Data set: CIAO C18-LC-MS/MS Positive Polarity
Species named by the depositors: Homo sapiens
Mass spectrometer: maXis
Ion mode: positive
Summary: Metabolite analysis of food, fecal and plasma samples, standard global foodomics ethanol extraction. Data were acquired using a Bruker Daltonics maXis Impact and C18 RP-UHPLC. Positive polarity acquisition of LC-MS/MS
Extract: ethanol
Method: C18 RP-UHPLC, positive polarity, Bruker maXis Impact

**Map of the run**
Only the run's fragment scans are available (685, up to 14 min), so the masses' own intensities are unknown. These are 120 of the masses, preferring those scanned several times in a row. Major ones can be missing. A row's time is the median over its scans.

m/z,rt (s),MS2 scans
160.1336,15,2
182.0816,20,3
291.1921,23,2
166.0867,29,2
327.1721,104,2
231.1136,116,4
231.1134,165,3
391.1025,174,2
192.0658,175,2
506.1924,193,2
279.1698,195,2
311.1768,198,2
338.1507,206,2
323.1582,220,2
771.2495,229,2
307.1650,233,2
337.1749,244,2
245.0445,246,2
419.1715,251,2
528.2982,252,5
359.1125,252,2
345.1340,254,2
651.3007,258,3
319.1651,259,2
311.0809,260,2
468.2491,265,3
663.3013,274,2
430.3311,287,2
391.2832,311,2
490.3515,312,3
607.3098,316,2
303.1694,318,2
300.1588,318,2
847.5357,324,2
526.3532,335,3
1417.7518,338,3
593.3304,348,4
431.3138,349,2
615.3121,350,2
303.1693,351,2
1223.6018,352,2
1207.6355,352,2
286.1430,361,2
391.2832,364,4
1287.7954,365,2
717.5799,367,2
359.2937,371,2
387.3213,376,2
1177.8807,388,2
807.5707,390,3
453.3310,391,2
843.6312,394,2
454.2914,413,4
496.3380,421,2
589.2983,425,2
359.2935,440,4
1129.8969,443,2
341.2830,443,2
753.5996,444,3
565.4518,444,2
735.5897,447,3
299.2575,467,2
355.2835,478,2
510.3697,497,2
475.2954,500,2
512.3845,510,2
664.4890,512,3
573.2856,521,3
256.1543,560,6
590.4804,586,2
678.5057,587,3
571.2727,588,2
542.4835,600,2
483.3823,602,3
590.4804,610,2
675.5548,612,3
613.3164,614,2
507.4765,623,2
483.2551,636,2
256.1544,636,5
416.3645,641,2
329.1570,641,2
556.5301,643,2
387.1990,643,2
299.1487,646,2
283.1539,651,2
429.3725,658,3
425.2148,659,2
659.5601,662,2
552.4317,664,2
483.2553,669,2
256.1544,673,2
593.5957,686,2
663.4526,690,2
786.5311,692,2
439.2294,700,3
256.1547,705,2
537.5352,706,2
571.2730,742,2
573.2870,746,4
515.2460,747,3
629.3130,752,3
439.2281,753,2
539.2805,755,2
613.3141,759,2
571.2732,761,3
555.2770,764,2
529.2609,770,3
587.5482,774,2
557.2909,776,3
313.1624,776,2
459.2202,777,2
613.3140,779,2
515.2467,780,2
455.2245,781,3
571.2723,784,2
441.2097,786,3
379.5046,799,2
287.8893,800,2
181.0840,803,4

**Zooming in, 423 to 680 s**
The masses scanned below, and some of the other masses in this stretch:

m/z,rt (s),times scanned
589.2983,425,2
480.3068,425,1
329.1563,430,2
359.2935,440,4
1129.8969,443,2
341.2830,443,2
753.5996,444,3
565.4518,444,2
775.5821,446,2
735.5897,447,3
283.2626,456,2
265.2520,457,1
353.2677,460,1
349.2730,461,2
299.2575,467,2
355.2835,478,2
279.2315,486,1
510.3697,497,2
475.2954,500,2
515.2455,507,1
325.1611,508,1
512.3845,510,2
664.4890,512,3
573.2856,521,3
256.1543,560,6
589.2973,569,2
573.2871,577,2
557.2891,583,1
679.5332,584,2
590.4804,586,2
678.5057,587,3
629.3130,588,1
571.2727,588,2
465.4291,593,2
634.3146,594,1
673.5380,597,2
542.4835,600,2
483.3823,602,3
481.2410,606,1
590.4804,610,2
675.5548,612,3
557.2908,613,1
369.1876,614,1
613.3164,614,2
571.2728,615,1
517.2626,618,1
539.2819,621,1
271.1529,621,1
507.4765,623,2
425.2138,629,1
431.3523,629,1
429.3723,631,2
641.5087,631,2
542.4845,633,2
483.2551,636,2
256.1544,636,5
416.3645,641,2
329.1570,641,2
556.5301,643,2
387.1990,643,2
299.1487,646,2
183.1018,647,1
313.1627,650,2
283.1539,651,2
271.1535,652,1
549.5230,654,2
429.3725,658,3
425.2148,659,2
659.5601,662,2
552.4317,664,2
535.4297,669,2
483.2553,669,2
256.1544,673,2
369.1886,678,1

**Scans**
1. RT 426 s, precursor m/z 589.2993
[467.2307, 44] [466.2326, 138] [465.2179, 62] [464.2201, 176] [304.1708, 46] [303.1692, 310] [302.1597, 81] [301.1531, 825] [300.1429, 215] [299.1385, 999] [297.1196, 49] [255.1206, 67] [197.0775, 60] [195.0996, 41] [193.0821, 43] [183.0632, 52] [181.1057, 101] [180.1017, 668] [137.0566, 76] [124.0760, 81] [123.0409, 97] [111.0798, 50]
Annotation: Tentatively C=CC1=C(C)C(Cc2[nH]c(Cc3[nH]c(C=C4NC(=O)C(C)=C4CC)c(C)c3CCC(=O)O)c(CCC(=O)O)c2C)NC1=O or a related isomer (C33H40N4O6, [M+H]+). Likely class: Tetrapyrroles and derivatives.
Fragment ions:
  111.0798: C7H11O+
  124.0760: C7H10NO+
  180.1017: C10H14NO2+
  193.0821: C6H13N2O5+
  197.0775: C5H13N2O6+
  297.1196: C12H17N4O5+
  299.1385: C17H19N2O3+
  301.1531: C17H21N2O3+
  302.1597: C14H24NO6+
  303.1692: C17H23N2O3+
  465.2179: C30H29N2O3+
  466.2326: C26H32N3O5+

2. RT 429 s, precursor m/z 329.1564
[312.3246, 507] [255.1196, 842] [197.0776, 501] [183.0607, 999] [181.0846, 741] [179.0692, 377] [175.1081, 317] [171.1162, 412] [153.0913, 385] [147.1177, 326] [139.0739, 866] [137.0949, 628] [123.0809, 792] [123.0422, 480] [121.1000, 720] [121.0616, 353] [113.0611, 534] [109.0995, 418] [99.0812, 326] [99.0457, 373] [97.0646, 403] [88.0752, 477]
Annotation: Small ions: 147.1177 C11H15+, 99.0812 C6H11O+, 88.0752 C4H10NO+. Formula: undetermined. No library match.

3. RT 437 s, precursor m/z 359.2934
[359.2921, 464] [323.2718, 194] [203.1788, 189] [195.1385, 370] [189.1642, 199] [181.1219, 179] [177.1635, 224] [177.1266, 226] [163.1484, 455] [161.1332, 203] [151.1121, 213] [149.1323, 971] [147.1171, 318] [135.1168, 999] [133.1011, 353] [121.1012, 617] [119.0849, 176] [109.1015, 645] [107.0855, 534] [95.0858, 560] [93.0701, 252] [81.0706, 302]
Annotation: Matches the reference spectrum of Lithocholic acid. Formula C24H40O3, ion [M+H-H2O]+, structure CC(CCC(=O)O)C1CCC2C3CCC4CC(O)CCC4(C)C3CCC12C.
Fragment ions:
  95.0858: C7H11+
  107.0855: C8H11+
  109.1015: C8H13+
  119.0849: C9H11+
  133.1011: C10H13+
  135.1168: C10H15+
  147.1171: C11H15+
  149.1323: C11H17+
  151.1121: C10H15O+
  161.1332: C12H17+
  163.1484: C12H19+
  177.1266: C12H17O+
  177.1635: C13H21+
  181.1219: C11H17O2+
  189.1642: C14H21+
  195.1385: C12H19O2+
  203.1788: C15H23+
  323.2718: C24H35+ loss of 2 H2O
  359.2921: C24H39O2+ (precursor)

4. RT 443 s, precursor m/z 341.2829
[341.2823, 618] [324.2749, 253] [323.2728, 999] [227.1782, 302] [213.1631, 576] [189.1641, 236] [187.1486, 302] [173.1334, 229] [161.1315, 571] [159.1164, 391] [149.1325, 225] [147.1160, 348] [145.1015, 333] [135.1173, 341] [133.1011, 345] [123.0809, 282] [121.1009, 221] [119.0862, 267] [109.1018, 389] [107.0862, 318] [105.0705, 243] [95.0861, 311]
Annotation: Comes out with scan 3, and together they fit one molecule, C24H40O3, as [M+H-H2O]+ there and [M+H-2H2O]+ here. So this ion is probably C24H37O+.
Fragment ions:
  95.0861: C7H11+
  105.0705: C8H9+
  107.0862: C8H11+
  109.1018: C8H13+
  119.0862: C9H11+
  133.1011: C10H13+
  135.1173: C10H15+
  145.1015: C11H13+
  147.1160: C11H15+
  149.1325: C11H17+
  159.1164: C12H15+
  161.1315: C12H17+
  173.1334: C13H17+
  187.1486: C14H19+
  189.1641: C14H21+
  213.1631: C16H21+
  227.1782: C17H23+
  323.2728: C24H35+ loss of H2O
  341.2823: C24H37O+ (precursor)

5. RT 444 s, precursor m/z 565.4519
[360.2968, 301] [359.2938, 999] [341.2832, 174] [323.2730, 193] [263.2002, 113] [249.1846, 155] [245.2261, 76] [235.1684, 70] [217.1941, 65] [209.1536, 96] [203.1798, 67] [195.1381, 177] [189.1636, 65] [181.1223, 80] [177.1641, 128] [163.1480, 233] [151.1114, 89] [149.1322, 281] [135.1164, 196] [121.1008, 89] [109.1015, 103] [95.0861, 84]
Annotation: Small ions: 163.1480 C12H19+, 149.1322 C11H17+, 135.1164 C10H15+, 109.1015 C8H13+, 95.0861 C7H11+. Formula: undetermined. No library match.

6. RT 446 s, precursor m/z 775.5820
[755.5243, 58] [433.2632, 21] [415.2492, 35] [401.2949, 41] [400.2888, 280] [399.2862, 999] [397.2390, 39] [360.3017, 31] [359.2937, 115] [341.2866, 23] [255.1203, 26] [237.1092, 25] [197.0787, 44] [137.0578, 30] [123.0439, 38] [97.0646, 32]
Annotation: The ion is C48H80NaO6+. Likely class: Steroids and steroid derivatives.
Fragment ions:
  197.0787: C8H14NaO4+
  399.2862: C24H40NaO3+

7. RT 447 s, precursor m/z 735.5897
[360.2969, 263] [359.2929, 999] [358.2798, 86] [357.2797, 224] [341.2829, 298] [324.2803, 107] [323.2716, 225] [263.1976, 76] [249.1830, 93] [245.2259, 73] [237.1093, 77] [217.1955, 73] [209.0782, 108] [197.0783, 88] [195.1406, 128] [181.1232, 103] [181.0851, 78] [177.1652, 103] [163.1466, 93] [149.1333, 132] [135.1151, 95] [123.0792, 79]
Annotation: Best ion formula, uncertain: C48H79O5+.
Possible structures for C48H78O5 [M+H]+ (probability):
  CC(CCC(=O)OC1CCC2(C)C(CCC3C2CCC2(C)C(C(C)CCC(=O)O)CCC32)C1)C1CCC2C3CCC4CC(O)CCC4(C)C3CCC12C 0.41
  not listed 0.59
Fragment ions:
  149.1333: C11H17+
  181.0851: C10H13O3+
  181.1232: C11H17O2+
  217.1955: C16H25+
  245.2259: C18H29+
  323.2716: C24H35+
  324.2803: C24H36+•
  341.2829: C24H37O+
  357.2797: C24H37O2+
  359.2929: C24H39O2+

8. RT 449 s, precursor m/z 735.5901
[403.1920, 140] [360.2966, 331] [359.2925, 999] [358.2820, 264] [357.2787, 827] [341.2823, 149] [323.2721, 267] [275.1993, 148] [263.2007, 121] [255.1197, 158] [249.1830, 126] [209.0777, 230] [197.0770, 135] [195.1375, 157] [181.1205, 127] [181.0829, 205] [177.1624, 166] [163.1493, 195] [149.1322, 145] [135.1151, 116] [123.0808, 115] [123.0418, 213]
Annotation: Best ion formula, uncertain: C48H79O5+.
Possible structures for C48H78O5 [M+H]+ (probability):
  CC(CCC(=O)OC1CCC2(C)C(CCC3C2CCC2(C)C(C(C)CCC(=O)O)CCC32)C1)C1CCC2C3CCC4CC(O)CCC4(C)C3CCC12C 0.41
  not listed 0.59
Fragment ions:
  149.1322: C11H17+
  163.1493: C12H19+
  195.1375: C12H19O2+
  263.2007: C17H27O2+
  275.1993: C18H27O2+
  323.2721: C24H35+
  341.2823: C24H37O+
  357.2787: C24H37O2+
  359.2925: C24H39O2+

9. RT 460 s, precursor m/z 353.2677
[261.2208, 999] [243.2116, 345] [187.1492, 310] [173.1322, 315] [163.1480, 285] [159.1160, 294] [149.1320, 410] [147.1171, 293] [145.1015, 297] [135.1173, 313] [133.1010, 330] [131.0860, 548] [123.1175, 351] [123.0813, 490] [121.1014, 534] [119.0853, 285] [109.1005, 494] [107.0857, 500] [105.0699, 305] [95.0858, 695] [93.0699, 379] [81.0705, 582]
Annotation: C21H36O4, [M+H]+: MG 18:3 or an isomer (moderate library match).
Fragment ions:
  81.0705: C6H9+
  93.0699: C7H9+
  95.0858: C7H11+
  105.0699: C8H9+
  107.0857: C8H11+
  109.1005: C8H13+
  119.0853: C9H11+
  123.1175: C9H15+
  131.0860: C10H11+
  133.1010: C10H13+
  135.1173: C10H15+
  145.1015: C11H13+
  147.1171: C11H15+
  149.1320: C11H17+
  159.1160: C12H15+
  163.1480: C12H19+
  173.1322: C13H17+
  187.1492: C14H19+
  243.2116: C18H27+
  261.2208: C18H29O+ loss of C3H8O3

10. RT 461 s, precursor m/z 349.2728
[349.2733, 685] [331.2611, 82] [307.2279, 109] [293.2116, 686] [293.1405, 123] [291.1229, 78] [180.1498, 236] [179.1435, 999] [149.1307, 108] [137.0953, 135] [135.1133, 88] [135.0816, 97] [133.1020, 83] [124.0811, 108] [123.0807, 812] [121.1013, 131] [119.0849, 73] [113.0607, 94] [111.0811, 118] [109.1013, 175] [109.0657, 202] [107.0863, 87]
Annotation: The ion is C22H37O3+.
Fragment ions:
  107.0863: C8H11+
  109.0657: C7H9O+
  109.1013: C8H13+
  111.0811: C7H11O+
  113.0607: C6H9O2+
  119.0849: C9H11+
  133.1020: C10H13+
  137.0953: C9H13O+
  179.1435: C12H19O+
  293.2116: C18H29O3+ loss of C4H8
  307.2279: C19H31O3+ loss of C3H6
  331.2611: C22H35O2+ loss of H2O
  349.2733: C22H37O3+ (precursor)

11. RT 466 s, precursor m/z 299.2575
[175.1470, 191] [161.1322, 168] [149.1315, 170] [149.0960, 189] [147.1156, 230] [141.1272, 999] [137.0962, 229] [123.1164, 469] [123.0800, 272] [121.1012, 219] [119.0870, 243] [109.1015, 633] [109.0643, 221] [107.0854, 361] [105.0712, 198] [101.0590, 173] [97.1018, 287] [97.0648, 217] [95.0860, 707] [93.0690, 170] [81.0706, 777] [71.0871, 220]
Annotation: The ion is C18H35O3+. Likely class: Fatty Acyls.
Fragment ions:
  81.0706: C6H9+
  93.0690: C7H9+
  95.0860: C7H11+
  97.0648: C6H9O+
  97.1018: C7H13+
  101.0590: C5H9O2+
  107.0854: C8H11+
  109.0643: C7H9O+
  109.1015: C8H13+
  123.1164: C9H15+
  137.0962: C9H13O+
  141.1272: C9H17O+
  149.0960: C10H13O+
  149.1315: C11H17+
  161.1322: C12H17+

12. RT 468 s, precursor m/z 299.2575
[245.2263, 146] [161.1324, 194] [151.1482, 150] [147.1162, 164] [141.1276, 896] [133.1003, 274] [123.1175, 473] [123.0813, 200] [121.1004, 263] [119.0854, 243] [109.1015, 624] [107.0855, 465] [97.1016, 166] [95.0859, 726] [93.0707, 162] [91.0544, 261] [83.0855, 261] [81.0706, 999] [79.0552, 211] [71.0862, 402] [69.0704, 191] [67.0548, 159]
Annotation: Tentatively 10-Oxooctadecanoic acid, CCCCCCCCC(=O)CCCCCCCCC(=O)O (C18H34O3, [M+H]+). Likely class: Fatty Acyls.
Possible structures for C18H34O3 [M+H]+ (probability):
  10-Oxooctadecanoic acid, CCCCCCCCC(=O)CCCCCCCCC(=O)O 0.65
  not listed 0.35
Fragment ions:
  67.0548: C5H7+
  69.0704: C5H9+
  71.0862: C5H11+
  79.0552: C6H7+
  81.0706: C6H9+
  83.0855: C6H11+
  91.0544: C7H7+
  93.0707: C7H9+
  95.0859: C7H11+
  97.1016: C7H13+
  107.0855: C8H11+
  109.1015: C8H13+
  119.0854: C9H11+
  123.1175: C9H15+
  133.1003: C10H13+
  141.1276: C9H17O+
  147.1162: C11H15+
  151.1482: C11H19+
  161.1324: C12H17+
  245.2263: C18H29+ loss of 3 H2O

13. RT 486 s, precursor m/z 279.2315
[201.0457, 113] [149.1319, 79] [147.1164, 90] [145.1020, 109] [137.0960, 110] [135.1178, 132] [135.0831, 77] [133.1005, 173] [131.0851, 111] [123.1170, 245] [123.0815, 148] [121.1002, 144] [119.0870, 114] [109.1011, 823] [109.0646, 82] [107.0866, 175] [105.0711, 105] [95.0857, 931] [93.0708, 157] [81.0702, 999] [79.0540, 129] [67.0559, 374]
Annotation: The ion is C18H31O2+. Likely class: Fatty Acyls.
Fragment ions:
  79.0540: C6H7+
  81.0702: C6H9+
  93.0708: C7H9+
  95.0857: C7H11+
  107.0866: C8H11+
  109.0646: C7H9O+
  109.1011: C8H13+
  123.1170: C9H15+
  131.0851: C10H11+
  133.1005: C10H13+
  135.1178: C10H15+
  137.0960: C9H13O+
  145.1020: C11H13+
  147.1164: C11H15+
  149.1319: C11H17+

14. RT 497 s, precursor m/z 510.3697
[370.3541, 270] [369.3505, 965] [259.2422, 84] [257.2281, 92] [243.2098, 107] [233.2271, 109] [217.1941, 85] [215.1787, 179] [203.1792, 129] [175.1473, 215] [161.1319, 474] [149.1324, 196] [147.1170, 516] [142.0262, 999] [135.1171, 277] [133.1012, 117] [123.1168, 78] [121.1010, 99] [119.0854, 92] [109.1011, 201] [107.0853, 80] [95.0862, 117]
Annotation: Likely formula C29H52NO4P ([M+H]+, ion C29H53NO4P+). Likely class: Steroids and steroid derivatives.
Possible structures for C29H52NO4P [M+H]+ (probability):
  CC(C)CCCC(C)C1CCC2C3CC=C4CC(OP(=O)(O)OCCN)CCC4(C)C3CCC12C 0.22
  CC(C)CCCC(C)C1CCC2C3CC=C4CC(NCCOP(=O)(O)O)CCC4(C)C3CCC12C (in silico) 0.04
  not listed 0.74
Fragment ions:
  95.0862: C7H11+
  107.0853: C8H11+
  109.1011: C8H13+
  119.0854: C9H11+
  123.1168: C9H15+
  133.1012: C10H13+
  135.1171: C10H15+
  142.0262: C2H9NO4P+
  147.1170: C11H15+
  149.1324: C11H17+
  161.1319: C12H17+
  175.1473: C13H19+
  203.1792: C15H23+
  215.1787: C16H23+
  217.1941: C16H25+
  233.2271: C17H29+
  243.2098: C18H27+
  257.2281: C19H29+
  259.2422: C19H31+
  369.3505: C27H45+

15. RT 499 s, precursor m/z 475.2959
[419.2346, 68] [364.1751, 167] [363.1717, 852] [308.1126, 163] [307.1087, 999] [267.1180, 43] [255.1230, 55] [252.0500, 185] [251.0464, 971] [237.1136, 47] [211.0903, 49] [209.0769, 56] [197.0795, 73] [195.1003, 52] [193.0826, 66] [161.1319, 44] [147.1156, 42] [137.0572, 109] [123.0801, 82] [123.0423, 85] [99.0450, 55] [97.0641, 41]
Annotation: Tentatively bis(2,4-ditert-butylphenyl) hydrogen phosphate, CC(C)(C)c1ccc(OP(=O)(O)Oc2ccc(C(C)(C)C)cc2C(C)(C)C)c(C(C)(C)C)c1 (C28H43O4P, [M+H]+). Likely class: Organic phosphoric acids and derivatives.
Possible structures for C28H43O4P [M+H]+ (probability):
  bis(2,4-ditert-butylphenyl) hydrogen phosphate, CC(C)(C)c1ccc(OP(=O)(O)Oc2ccc(C(C)(C)C)cc2C(C)(C)C)c(C(C)(C)C)c1 0.68
  not listed 0.32
Fragment ions:
  97.0641: C6H9O+
  161.1319: C12H17+
  251.0464: C12H12O4P+
  307.1087: C16H20O4P+
  363.1717: C20H28O4P+
  419.2346: C24H36O4P+ loss of C4H8

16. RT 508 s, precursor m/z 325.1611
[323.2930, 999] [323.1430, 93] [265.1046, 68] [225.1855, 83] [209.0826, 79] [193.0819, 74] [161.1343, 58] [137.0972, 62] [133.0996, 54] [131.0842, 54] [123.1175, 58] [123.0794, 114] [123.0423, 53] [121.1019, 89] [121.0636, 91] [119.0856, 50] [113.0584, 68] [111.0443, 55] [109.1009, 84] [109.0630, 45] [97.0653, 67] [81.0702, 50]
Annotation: Small ions: 137.0972 C9H13O+, 123.1175 C9H15+, 109.1009 C8H13+, 97.0653 C6H9O+, 81.0702 C6H9+. Formula: undetermined. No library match.

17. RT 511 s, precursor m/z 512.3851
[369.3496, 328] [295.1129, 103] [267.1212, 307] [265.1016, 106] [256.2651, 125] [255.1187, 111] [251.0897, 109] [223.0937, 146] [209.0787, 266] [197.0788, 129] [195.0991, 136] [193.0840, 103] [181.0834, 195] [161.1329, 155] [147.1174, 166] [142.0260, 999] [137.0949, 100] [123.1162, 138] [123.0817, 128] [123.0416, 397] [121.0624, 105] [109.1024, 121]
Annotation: Best ion formula, uncertain: C29H55NO4P+.

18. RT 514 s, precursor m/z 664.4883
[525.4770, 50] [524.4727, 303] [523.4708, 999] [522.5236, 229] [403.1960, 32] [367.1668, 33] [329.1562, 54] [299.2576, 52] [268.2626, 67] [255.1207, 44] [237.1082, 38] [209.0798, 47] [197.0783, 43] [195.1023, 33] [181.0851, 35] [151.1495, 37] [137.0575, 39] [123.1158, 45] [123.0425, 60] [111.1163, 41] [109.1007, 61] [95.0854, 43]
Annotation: phosphatidylethanolamine; PE 30:0; C35H70NO8P; [M+H]+. Only the total of carbons and double bonds is known.
Fragment ions:
  95.0854: C7H11+
  109.1007: C8H13+
  111.1163: C8H15+
  123.1158: C9H15+
  268.2626: C17H34NO+
  299.2576: C18H35O3+
  522.5236: C34H68NO2+
  523.4708: C33H63O4+

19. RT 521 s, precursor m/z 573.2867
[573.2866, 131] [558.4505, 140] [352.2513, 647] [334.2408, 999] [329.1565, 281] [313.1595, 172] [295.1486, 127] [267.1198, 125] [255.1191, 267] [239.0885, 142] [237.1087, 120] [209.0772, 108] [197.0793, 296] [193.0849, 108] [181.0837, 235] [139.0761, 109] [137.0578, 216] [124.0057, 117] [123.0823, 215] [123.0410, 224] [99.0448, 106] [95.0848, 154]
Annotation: Small ions: 99.0448 C5H7O2+. Formula: undetermined. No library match.

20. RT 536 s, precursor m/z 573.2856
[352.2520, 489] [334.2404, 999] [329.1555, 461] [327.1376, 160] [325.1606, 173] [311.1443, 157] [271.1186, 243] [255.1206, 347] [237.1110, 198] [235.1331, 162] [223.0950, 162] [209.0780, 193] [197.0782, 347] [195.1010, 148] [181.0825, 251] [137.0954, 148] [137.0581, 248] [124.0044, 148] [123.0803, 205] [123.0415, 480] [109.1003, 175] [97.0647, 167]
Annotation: Formula: undetermined. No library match.

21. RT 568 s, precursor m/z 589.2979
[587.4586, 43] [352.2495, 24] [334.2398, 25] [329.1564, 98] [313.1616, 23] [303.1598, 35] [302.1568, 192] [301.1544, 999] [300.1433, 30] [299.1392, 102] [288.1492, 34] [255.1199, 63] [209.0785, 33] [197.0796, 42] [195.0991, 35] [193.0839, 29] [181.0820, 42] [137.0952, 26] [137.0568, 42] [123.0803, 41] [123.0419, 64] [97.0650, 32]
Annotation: Best ion formula, uncertain: C33H41N4O6+. A better scan would help confirm this.
Possible structures for C33H40N4O6 [M+H]+ (probability):
  CCC1=C(C)C(=Cc2[nH]c(Cc3[nH]c(C=C4NC(=O)C(CC)=C4C)c(C)c3CCC(=O)O)c(CCC(=O)O)c2C)NC1=O 0.16
  CCC1=C(C)C(=Cc2[nH]c(Cc3[nH]c(C=C4NC(=O)C(C)=C4CC)c(C)c3CCC(=O)O)c(CCC(=O)O)c2C)NC1=O 0.12
  CCC1=C(C)C(=O)N=C1Cc1[nH]c(Cc2[nH]c(CC3=NC(=O)C(C)=C3CC)c(C)c2CCC(=O)O)c(CCC(=O)O)c1C 0.04
  not listed 0.68
Fragment ions:
  181.0820: C5H13N2O5+
  299.1392: C17H19N2O3+
  301.1544: C17H21N2O3+

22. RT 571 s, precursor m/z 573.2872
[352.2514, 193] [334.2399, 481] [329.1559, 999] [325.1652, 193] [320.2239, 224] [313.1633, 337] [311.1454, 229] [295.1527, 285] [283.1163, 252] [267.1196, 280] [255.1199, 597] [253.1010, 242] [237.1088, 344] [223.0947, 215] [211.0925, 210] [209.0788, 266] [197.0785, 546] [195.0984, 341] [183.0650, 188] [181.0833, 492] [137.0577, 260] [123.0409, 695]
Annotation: Formula: undetermined. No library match.

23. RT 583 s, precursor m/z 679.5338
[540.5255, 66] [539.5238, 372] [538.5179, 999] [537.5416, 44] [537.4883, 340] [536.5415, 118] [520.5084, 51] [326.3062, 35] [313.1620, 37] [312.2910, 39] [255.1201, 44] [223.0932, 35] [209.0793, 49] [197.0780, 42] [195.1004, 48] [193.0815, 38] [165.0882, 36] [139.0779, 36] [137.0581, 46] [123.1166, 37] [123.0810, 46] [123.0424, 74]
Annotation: Tentatively the lipid PE-Cer 34:0;O3 (C36H75N2O7P, [M+H]+). A better scan would help confirm this.
Fragment ions:
  195.1004: C11H15O3+
  520.5084: C34H66NO2+
  536.5415: C35H70NO2+
  538.5179: C34H68NO3+

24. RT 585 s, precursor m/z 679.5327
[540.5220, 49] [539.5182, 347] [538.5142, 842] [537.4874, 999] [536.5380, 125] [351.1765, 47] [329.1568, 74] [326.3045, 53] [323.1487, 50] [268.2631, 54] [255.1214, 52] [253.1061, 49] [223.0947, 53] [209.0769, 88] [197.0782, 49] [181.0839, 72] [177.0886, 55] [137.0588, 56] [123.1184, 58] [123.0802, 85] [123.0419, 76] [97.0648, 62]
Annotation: Tentatively the lipid PE-Cer 34:0;O3 (C36H75N2O7P, [M+H]+). A better scan would help confirm this.
Fragment ions:
  97.0648: C6H9O+
  268.2631: C17H34NO+
  326.3045: C20H40NO2+
  536.5380: C35H70NO2+

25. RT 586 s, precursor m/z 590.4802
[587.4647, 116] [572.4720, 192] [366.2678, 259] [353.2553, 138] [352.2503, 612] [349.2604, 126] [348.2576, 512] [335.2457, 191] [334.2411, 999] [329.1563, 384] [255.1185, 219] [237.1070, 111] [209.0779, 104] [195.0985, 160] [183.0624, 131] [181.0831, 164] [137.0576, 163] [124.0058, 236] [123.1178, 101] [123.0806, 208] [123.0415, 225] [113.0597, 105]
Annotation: Likely formula C33H67NO5S ([M+H]+, ion C33H68NO5S+). Likely class: Fatty Acyls.
Possible structures for C33H67NO5S [M+H]+ (probability):
  2-(hexadecanoylamino)-3-hydroxyheptadecane-1-sulfonic acid, CCCCCCCCCCCCCCCC(=O)NC(CS(=O)(=O)O)C(O)CCCCCCCCCCCCCC 0.22
  CC(C)CCCCCCCCCCCCC(=O)NC(CS(=O)(=O)O)C(O)CCCCCCCCCCCC(C)C (in silico) 0.03
  not listed 0.75
Fragment ions:
  113.0597: C6H9O2+
  123.1178: C9H15+
  124.0058: C2H6NO3S+
  334.2411: C17H36NO3S+
  348.2576: C18H38NO3S+
  352.2503: C17H38NO4S+
  366.2678: C18H40NO4S+
  572.4720: C33H66NO4S+ loss of H2O

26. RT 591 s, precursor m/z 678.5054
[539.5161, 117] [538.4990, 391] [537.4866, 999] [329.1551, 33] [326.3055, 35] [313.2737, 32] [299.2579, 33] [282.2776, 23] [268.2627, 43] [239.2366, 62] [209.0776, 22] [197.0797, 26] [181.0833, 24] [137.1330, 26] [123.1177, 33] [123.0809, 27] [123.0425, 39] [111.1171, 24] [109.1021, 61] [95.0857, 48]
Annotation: Fragments are those of a phosphatidylethanolamine. Mass fits PE 31:0, C36H72NO8P, as [M+H]+.
Fragment ions:
  95.0857: C7H11+
  109.1021: C8H13+
  239.2366: C16H31O+
  268.2627: C17H34NO+
  537.4866: C34H65O4+

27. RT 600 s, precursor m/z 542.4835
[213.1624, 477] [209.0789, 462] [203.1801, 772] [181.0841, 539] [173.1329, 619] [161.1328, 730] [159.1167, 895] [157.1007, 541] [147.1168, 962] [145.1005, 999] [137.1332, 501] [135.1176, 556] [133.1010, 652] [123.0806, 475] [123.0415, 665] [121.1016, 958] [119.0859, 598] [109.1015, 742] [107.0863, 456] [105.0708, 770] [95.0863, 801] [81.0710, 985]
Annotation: Small ions: 173.1329 C13H17+, 161.1328 C12H17+, 159.1167 C12H15+, 157.1007 C12H13+, 147.1168 C11H15+, 137.1332 C10H17+, 135.1176 C10H15+, 133.1010 C10H13+, 119.0859 C9H11+, 109.1015 C8H13+, 107.0863 C8H11+, 105.0708 C8H9+, 95.0863 C7H11+, 81.0710 C6H9+. Formula: undetermined. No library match.

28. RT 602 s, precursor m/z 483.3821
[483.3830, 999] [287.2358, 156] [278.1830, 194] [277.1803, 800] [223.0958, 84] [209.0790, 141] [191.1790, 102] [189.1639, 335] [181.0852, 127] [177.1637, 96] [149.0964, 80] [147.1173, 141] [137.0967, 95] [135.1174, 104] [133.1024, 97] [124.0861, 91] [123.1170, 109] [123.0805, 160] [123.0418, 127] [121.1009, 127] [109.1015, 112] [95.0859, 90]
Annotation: Likely formula C32H50O3 ([M+H]+, ion C32H51O3+). Likely class: Prenol lipids.
Possible structures for C32H50O3 [M+H]+ (probability):
  CC(=O)OC1CCC2(C)C(CCC3(C)C2C(=O)C=C2C4C(C)C(C)CCC4(C)CCC23C)C1(C)C 0.16
  CC(=O)OC1CCC2(C)C(CCC3(C)C2C(=O)C=C2C4CC(C)(C)CCC4(C)CCC23C)C1(C)C 0.08
  CC(=O)OC1CCC2(C)C3=CC(=O)C4C5CC(C)(C)CCC5(C)CCC4(C)C3(C)CCC2C1(C)C 0.07
  CC(=O)OC1CCC2(C)C(CCC3(C)C2C(=O)C=C2C4C(C(C)C)CCC4(C)CCC23C)C1(C)C 0.05
  COC(=O)C12CCC(C)(C)CC1C1C(=O)C=C3C4(C)CCC(C)C(C)(C)C4CCC3(C)C1(C)CC2 0.05
  not listed 0.59
Fragment ions:
  95.0859: C7H11+
  109.1015: C8H13+
  123.1170: C9H15+
  135.1174: C10H15+
  137.0967: C9H13O+
  147.1173: C11H15+
  149.0964: C10H13O+
  177.1637: C13H21+
  181.0852: C10H13O3+
  189.1639: C14H21+
  191.1790: C14H23+
  277.1803: C17H25O3+
  287.2358: C20H31O+
  483.3830: C32H51O3+ (precursor)

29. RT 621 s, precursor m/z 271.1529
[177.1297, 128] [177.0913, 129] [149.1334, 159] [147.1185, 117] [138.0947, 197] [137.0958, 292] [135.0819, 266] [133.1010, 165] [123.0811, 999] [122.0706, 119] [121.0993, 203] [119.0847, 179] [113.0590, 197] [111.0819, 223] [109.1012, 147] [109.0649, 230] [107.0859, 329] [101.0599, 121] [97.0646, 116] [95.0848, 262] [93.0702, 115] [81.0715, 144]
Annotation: The ion is C14H23O5+.
Fragment ions:
  93.0702: C7H9+
  95.0848: C7H11+
  97.0646: C6H9O+
  101.0599: C5H9O2+
  107.0859: C8H11+
  109.0649: C7H9O+
  109.1012: C8H13+
  113.0590: C6H9O2+
  119.0847: C9H11+
  133.1010: C10H13+
  137.0958: C9H13O+
  149.1334: C11H17+
  177.0913: C11H13O2+

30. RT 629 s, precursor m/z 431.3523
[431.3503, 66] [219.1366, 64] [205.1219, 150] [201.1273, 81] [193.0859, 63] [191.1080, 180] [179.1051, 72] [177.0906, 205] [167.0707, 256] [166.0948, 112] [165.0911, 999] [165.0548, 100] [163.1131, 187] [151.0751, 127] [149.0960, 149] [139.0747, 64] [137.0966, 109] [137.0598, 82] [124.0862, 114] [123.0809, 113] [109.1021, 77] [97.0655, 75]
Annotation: Best ion formula, uncertain: C28H47O3+. A better scan would help confirm this.
Possible structures for C28H46O3 [M+H]+ (probability):
  CC1=C(C)C2=C(CCC(C)(CCCC(C)CCCC(C)CCCC(C)C)O2)C(=O)C1=O 0.06
  CC(=CCC1=C(O)C(C)=C(C)C(=O)C1=O)CCCC(C)CCCC(C)CCCC(C)C 0.03
  Cc1c(O)cc2c(c1C)OC(C)(CCCC(C)CCCC(C)CCCC(C)C)CC2=O 0.03
  not listed 0.88
Fragment ions:
  97.0655: C6H9O+
  109.1021: C8H13+
  137.0966: C9H13O+
  139.0747: C8H11O2+
  149.0960: C10H13O+
  151.0751: C9H11O2+
  165.0548: C9H9O3+
  165.0911: C10H13O2+
  167.0707: C9H11O3+
  177.0906: C11H13O2+
  191.1080: C12H15O2+
  193.0859: C11H13O3+
  201.1273: C14H17O+
  205.1219: C13H17O2+
  219.1366: C14H19O2+
  431.3503: C28H47O3+ (precursor)

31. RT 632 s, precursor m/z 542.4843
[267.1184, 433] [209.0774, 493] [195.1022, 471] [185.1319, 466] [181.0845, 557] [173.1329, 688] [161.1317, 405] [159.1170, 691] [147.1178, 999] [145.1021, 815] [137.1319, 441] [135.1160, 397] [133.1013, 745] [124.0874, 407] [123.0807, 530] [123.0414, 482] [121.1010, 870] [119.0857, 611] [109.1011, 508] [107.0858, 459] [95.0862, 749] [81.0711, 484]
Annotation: Small ions: 173.1329 C13H17+, 159.1170 C12H15+, 147.1178 C11H15+, 145.1021 C11H13+, 137.1319 C10H17+, 133.1013 C10H13+, 119.0857 C9H11+, 109.1011 C8H13+, 107.0858 C8H11+, 95.0862 C7H11+. Formula: undetermined. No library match.

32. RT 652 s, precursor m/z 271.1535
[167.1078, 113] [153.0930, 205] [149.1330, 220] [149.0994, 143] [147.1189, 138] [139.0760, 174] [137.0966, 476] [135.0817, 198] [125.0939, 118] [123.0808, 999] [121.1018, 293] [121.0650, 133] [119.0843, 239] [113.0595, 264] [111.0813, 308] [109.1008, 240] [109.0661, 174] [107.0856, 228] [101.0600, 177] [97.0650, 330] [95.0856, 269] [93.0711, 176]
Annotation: The ion is C14H23O5+.
Fragment ions:
  95.0856: C7H11+
  97.0650: C6H9O+
  101.0600: C5H9O2+
  107.0856: C8H11+
  109.1008: C8H13+
  111.0813: C7H11O+
  113.0595: C6H9O2+
  121.0650: C8H9O+
  137.0966: C9H13O+
  139.0760: C8H11O2+
  149.1330: C11H17+
  167.1078: C10H15O2+

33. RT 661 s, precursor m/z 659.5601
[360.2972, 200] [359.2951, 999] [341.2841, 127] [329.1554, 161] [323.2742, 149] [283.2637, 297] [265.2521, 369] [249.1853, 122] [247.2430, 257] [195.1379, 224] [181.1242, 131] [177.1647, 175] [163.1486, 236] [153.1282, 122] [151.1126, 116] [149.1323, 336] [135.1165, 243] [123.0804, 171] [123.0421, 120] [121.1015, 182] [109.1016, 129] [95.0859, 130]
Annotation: Likely formula C42H74O5 ([M+H]+, ion C42H75O5+). Likely class: Steroids and steroid derivatives.
Fragment ions:
  95.0859: C7H11+
  109.1016: C8H13+
  135.1165: C10H15+
  149.1323: C11H17+
  151.1126: C10H15O+
  153.1282: C10H17O+
  163.1486: C12H19+
  177.1647: C13H21+
  195.1379: C12H19O2+
  247.2430: C18H31+
  249.1853: C16H25O2+
  265.2521: C18H33O+
  283.2637: C18H35O2+
  323.2742: C24H35+
  341.2841: C24H37O+
  359.2951: C24H39O2+

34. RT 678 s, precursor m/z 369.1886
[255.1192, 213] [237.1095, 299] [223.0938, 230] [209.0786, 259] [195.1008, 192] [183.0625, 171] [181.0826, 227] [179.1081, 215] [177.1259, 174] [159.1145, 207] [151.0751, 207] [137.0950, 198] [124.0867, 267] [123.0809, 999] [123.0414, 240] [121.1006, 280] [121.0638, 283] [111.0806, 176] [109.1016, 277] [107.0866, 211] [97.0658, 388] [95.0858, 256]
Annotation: Best ion formula, uncertain: C17H30NaO7+. Another ion of the same compound would help confirm this.
Fragment ions:
  95.0858: C7H11+
  97.0658: C6H9O+
  107.0866: C8H11+
  109.1016: C8H13+
  111.0806: C7H11O+
  121.0638: C8H9O+
  151.0751: C9H11O2+
  177.1259: C10H18NaO+
  181.0826: C8H14NaO3+
  183.0625: C7H12NaO4+
  195.1008: C11H15O3+
  223.0938: C10H16NaO4+
  237.1095: C11H18NaO4+
  255.1192: C11H20NaO5+

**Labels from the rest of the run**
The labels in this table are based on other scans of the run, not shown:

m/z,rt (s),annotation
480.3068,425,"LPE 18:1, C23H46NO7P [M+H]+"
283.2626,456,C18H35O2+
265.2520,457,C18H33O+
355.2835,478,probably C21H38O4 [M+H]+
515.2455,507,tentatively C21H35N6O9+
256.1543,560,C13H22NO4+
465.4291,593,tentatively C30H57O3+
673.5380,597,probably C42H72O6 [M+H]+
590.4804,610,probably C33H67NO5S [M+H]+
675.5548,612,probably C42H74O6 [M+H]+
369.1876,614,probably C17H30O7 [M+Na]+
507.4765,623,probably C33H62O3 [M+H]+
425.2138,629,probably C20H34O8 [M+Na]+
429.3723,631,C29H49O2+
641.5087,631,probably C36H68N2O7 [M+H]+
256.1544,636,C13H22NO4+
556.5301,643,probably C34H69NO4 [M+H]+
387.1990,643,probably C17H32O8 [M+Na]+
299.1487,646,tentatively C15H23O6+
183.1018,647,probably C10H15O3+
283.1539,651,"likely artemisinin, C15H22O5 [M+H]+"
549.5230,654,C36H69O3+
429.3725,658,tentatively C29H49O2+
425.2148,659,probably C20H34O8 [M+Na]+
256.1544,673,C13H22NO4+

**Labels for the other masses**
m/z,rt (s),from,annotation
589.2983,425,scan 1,"tentatively C=CC1=C(C)C(Cc2[nH]c(Cc3[nH]c(C=C4NC(=O)C(C)=C4CC)c(C)c3CCC(=O)O)c(CCC(=O)O)c2C)NC1=O or an isomer, C33H40N4O6 [M+H]+"
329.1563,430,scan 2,unassigned
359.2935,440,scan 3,"putatively Lithocholic acid, C24H40O3 [M+H-H2O]+"
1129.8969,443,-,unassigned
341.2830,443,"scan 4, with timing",probably [M+H-2H2O]+ of the molecule that gives 359.2935 (putatively Lithocholic acid)
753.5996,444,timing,probably [2M+H]+ of the molecule that gives 359.2935 (putatively Lithocholic acid)
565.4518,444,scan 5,unassigned
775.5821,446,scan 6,C48H80NaO6+
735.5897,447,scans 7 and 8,tentatively C48H79O5+
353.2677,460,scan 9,"tentatively MG 18:3 or an isomer, C21H36O4 [M+H]+"
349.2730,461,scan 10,C22H37O3+
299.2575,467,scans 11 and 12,"tentatively 10-Oxooctadecanoic acid, C18H34O3 [M+H]+"
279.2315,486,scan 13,C18H31O2+
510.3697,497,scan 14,probably C29H52NO4P [M+H]+
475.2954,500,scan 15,"tentatively bis(2,4-ditert-butylphenyl) hydrogen phosphate, C28H43O4P [M+H]+, usually a lab contaminant"
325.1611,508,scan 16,unassigned
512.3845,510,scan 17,tentatively C29H55NO4P+
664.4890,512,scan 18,"PE 30:0, C35H70NO8P [M+H]+"
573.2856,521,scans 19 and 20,unassigned
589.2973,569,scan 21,tentatively C33H41N4O6+
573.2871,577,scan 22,unassigned
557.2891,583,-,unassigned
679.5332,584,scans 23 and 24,"tentatively PE-Cer 34:0;O3, C36H75N2O7P [M+H]+"
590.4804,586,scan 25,probably C33H67NO5S [M+H]+
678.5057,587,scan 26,"PE 31:0, C36H72NO8P [M+H]+"
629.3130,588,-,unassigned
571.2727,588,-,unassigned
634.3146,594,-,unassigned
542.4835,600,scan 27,unassigned
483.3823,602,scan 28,probably C32H50O3 [M+H]+
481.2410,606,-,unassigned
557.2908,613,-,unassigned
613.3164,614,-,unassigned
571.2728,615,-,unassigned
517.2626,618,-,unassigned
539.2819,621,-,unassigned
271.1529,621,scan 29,C14H23O5+
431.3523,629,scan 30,tentatively C28H47O3+
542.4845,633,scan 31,unassigned
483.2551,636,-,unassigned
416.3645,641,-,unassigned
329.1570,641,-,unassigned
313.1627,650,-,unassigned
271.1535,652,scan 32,C14H23O5+
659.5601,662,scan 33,probably C42H74O5 [M+H]+
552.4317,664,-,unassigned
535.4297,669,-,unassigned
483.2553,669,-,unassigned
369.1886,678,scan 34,tentatively C17H30NaO7+

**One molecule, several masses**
- At 440 s, 3 masses probably come from one molecule, putatively Lithocholic acid (C24H40O3): 359.2935 [M+H-H2O]+, 341.2830 [M+H-2H2O]+ and 753.5996 [2M+H]+.